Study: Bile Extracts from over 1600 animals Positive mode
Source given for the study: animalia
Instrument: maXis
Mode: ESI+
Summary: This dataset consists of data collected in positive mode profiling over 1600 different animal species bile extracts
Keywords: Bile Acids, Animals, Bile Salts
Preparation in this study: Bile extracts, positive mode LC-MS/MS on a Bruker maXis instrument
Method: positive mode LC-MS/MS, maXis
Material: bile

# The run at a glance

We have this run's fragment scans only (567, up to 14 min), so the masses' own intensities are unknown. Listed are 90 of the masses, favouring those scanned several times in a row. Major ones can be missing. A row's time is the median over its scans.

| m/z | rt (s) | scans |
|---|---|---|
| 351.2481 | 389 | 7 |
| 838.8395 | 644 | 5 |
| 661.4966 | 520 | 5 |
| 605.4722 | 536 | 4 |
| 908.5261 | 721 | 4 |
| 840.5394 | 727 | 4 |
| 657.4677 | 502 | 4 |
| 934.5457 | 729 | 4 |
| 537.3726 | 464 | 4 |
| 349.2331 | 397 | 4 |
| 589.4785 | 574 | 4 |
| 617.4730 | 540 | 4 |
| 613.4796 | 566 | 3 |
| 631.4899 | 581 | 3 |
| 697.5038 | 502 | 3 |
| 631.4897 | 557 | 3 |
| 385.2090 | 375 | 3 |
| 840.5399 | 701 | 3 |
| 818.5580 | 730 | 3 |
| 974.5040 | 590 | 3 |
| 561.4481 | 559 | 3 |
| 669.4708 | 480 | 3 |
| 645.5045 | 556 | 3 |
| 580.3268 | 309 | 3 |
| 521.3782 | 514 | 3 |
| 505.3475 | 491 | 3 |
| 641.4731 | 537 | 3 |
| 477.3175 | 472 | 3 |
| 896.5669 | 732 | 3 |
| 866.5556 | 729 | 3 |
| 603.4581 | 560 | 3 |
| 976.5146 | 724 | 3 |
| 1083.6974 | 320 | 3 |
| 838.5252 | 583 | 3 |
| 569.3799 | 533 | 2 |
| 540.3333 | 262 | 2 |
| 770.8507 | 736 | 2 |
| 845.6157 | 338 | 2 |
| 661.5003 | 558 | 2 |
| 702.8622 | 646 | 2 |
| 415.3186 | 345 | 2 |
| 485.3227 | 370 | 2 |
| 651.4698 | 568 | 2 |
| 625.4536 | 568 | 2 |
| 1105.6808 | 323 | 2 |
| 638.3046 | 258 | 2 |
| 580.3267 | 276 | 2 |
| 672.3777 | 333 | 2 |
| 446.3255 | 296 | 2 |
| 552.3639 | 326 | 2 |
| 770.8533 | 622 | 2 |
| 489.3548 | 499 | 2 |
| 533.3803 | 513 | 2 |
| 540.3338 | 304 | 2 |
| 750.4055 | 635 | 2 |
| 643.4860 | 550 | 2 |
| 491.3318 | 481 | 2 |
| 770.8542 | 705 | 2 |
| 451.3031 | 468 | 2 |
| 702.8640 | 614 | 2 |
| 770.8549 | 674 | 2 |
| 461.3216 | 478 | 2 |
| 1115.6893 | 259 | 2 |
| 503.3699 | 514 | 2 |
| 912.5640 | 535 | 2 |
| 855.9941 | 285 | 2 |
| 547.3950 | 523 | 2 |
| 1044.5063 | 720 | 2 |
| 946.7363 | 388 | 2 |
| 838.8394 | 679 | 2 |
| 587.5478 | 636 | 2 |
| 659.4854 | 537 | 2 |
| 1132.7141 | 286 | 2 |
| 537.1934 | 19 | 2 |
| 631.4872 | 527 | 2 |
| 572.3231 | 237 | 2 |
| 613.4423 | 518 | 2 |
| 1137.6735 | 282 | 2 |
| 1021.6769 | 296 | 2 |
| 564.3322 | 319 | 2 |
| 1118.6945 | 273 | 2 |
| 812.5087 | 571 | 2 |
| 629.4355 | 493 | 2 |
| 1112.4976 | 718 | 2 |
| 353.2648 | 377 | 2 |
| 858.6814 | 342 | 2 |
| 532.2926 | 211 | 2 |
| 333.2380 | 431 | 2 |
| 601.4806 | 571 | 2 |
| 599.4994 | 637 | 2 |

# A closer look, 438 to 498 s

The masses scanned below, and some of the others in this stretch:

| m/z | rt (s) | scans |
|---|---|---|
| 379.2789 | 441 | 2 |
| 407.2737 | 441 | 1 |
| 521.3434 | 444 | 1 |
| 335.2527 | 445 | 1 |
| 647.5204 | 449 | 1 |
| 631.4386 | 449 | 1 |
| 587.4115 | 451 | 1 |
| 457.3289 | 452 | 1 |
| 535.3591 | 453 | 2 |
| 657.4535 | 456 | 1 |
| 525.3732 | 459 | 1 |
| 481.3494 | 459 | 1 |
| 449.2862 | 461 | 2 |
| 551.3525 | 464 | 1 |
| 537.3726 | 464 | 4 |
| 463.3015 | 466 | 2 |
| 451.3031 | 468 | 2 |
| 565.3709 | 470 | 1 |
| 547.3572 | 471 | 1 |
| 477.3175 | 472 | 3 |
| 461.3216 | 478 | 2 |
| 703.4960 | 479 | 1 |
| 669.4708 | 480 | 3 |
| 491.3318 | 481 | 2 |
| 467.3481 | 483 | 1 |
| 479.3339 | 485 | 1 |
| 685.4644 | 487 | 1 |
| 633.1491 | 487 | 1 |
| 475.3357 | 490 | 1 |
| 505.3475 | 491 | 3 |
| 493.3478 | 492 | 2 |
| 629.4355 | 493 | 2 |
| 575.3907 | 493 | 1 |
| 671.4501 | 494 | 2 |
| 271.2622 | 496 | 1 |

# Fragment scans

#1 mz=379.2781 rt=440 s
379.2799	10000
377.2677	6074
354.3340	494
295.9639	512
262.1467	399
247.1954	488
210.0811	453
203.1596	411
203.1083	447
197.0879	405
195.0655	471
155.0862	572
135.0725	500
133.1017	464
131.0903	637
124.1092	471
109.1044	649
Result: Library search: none. Candidate ion formulas, none certain: C18H39N2O6+ 0.09. By mass alone: 155.0862 C12H11+, 133.1017 C10H13+.

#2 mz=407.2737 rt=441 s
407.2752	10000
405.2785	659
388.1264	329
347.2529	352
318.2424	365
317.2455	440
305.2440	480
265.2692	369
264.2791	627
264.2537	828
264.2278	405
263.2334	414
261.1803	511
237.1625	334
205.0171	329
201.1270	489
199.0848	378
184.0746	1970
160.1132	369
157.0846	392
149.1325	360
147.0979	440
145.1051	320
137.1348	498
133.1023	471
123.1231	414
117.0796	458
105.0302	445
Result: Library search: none. No formula scored well. Neutral losses: C2H4O2 to 347.2529. By mass alone: 149.1325 C11H17+.

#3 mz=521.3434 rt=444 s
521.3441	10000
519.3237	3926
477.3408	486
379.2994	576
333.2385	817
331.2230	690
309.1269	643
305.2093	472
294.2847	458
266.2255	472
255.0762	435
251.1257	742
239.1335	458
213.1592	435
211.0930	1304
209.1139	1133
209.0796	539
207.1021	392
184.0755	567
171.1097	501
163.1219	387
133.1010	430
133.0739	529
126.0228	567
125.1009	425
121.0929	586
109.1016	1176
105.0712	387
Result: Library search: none. No formula scored well. By mass alone: 133.1010 C10H13+, 109.1016 C8H13+.

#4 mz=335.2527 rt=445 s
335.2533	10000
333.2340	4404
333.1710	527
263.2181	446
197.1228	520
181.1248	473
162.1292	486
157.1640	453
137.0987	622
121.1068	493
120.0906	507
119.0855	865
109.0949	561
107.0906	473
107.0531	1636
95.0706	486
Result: Tentative composition C19H36NaO3+. Another ion of the same compound would help confirm this.

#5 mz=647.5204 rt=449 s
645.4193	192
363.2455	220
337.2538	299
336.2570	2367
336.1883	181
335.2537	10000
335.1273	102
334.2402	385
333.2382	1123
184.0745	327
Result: The ion is C38H72NaO6+. Estimated probability 0.94.
Peaks:
  m/z 333.2382 C19H34NaO3+
  m/z 335.2537 C19H36NaO3+

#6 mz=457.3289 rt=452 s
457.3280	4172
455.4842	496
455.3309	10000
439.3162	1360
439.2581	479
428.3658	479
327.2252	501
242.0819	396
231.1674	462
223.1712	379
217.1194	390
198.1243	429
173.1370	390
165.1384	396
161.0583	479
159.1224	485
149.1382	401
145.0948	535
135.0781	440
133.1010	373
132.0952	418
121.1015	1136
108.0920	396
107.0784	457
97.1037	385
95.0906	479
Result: The ion is C27H46NaO4+. Another ion of the same compound would help confirm this.

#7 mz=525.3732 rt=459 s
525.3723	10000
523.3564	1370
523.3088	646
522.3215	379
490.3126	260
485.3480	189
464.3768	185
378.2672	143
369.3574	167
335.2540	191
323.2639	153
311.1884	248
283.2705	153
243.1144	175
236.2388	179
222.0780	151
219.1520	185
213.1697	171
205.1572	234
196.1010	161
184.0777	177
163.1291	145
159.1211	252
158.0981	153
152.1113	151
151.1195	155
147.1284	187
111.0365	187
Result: Tentative composition C26H55NO7P+. What was isolated is the M+1 isotope of that ion.

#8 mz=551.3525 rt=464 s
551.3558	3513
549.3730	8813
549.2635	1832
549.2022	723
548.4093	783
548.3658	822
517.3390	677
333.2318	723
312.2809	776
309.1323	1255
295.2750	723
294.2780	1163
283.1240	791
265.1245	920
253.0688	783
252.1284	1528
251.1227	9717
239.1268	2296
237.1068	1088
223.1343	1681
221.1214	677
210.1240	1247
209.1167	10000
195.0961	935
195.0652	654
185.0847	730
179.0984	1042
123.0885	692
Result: Tentative composition C29H52NaO8+. Another ion of the same compound would help confirm this. Estimated probability 0.62.
Peaks:
  m/z 195.0652 C10H11O4+
  m/z 209.1167 C12H17O3+
  m/z 223.1343 C13H19O3+
  m/z 251.1227 C12H20NaO4+
  m/z 265.1245 C18H17O2+
  m/z 309.1323 C14H22NaO6+
  m/z 551.3558 C29H52NaO8+ precursor

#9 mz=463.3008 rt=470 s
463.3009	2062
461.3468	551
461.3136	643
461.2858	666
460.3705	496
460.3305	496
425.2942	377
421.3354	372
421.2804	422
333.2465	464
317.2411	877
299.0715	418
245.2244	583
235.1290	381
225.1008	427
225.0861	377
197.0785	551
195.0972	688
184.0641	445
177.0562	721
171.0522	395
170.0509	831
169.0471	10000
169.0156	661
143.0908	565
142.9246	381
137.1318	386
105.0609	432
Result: Tentative composition C29H44KO2+. Another ion of the same compound would help confirm this. Much of the strong signal is not assigned to this ion.

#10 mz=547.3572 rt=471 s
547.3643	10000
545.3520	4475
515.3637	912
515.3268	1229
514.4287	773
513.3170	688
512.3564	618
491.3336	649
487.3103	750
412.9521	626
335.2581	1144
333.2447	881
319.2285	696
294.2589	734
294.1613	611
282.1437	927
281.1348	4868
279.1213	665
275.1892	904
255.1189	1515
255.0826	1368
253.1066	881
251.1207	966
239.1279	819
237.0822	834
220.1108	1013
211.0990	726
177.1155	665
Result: Tentative composition C26H54NNaO7P+. What was isolated is the M+1 isotope of that ion.

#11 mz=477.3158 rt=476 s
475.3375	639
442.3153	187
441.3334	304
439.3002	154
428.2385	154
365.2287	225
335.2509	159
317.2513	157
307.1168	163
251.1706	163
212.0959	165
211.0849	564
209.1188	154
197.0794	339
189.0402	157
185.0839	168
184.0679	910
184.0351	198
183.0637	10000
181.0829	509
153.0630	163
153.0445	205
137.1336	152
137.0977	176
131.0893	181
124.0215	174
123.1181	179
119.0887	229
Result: Ion C26H46NaO6+, likely [M+Na]+ of C26H46O6; structure open. This scan alone may not settle the call. Estimated probability 0.83.
Peaks:
  m/z 181.0829 C8H14NaO3+

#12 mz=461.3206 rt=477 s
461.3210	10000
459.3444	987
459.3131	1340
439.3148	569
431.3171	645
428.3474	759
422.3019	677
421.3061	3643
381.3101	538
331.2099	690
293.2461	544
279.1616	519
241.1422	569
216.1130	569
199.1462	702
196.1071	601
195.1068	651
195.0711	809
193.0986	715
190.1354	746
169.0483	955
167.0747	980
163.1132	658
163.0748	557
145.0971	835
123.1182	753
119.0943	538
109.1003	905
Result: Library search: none. No formula scored well.

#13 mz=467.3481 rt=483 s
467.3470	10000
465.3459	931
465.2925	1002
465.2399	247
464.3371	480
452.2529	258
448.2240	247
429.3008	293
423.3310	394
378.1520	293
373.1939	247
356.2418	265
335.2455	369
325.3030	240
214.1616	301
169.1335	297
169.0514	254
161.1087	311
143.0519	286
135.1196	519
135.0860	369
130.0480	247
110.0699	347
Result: Tentative composition C29H48NaO3+. Another ion of the same compound would help confirm this.

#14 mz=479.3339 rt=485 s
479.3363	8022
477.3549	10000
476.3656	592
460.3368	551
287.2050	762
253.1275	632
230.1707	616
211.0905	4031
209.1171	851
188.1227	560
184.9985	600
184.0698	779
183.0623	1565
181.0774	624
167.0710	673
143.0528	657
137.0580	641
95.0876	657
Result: Tentative composition C26H48NaO6+. This scan alone may not settle the call.

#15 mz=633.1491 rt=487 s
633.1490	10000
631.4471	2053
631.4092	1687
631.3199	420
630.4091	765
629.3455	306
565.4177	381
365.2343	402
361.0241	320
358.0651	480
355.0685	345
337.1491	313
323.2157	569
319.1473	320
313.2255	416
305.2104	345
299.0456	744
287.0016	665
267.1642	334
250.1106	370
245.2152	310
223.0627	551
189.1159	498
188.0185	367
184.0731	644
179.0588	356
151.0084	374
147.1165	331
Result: Reads as siloxane background ion. This scan alone may not settle the call. Estimated probability 0.93.

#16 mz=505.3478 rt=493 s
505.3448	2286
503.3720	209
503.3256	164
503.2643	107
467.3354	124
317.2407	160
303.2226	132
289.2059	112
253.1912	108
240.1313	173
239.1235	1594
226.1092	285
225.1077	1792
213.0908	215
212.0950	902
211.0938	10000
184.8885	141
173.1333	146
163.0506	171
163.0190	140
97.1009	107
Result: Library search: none. Candidate ion formulas, none certain: C25H49N2O8+ 0.10.

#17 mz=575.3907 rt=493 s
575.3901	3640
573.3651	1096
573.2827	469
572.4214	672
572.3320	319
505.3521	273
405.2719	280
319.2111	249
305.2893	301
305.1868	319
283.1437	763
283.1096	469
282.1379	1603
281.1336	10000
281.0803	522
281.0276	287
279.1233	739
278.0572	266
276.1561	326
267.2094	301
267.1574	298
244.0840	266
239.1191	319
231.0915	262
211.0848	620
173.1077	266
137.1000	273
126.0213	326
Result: Tentative composition C32H56NaO7+. Another ion of the same compound would help confirm this.

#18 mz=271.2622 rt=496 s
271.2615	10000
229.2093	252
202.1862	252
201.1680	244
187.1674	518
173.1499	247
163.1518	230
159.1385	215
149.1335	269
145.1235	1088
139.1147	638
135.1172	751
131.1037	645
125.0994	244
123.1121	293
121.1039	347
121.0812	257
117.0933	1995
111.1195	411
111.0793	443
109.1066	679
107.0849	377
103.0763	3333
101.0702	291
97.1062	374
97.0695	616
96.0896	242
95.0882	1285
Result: [M+H]+ of C17H34O2; probably Methyl hexadecanoate, CCCCCCCCCCCCCCCC(=O)OC or a near isomer.

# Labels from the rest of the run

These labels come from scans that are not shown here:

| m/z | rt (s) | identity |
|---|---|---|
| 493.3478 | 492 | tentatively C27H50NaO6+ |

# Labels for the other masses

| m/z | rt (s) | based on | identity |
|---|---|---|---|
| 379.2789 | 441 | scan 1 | no label |
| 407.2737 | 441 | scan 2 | no label |
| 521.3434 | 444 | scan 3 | no label |
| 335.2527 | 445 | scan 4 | tentatively C19H36NaO3+ |
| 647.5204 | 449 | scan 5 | C38H72NaO6+ |
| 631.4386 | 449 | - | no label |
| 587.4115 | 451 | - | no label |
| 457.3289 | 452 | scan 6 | probably C27H46NaO4+ |
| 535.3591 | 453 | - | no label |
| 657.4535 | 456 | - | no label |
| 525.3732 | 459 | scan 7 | perhaps an isotope peak of C26H55NO7P+ |
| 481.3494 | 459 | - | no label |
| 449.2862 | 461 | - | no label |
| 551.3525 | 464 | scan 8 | tentatively C29H52NaO8+ |
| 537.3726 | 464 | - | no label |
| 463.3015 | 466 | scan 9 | tentatively C29H44KO2+ (the spectrum may be mixed) |
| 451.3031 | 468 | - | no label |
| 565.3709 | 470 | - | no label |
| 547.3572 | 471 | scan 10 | perhaps an isotope peak of C26H54NNaO7P+ |
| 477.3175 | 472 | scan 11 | probably C26H46O6 [M+Na]+ |
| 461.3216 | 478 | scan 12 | no label |
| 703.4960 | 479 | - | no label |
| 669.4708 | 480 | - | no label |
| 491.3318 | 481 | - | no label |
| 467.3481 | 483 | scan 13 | tentatively C29H48NaO3+ |
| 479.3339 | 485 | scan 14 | tentatively C26H48NaO6+ |
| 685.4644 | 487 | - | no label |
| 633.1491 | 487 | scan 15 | probably a siloxane background ion |
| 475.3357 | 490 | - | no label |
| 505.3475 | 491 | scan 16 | no label |
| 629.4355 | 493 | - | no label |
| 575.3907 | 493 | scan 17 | tentatively C32H56NaO7+ |
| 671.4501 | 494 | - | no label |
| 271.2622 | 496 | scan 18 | likely Methyl hexadecanoate or an isomer, C17H34O2 [M+H]+ |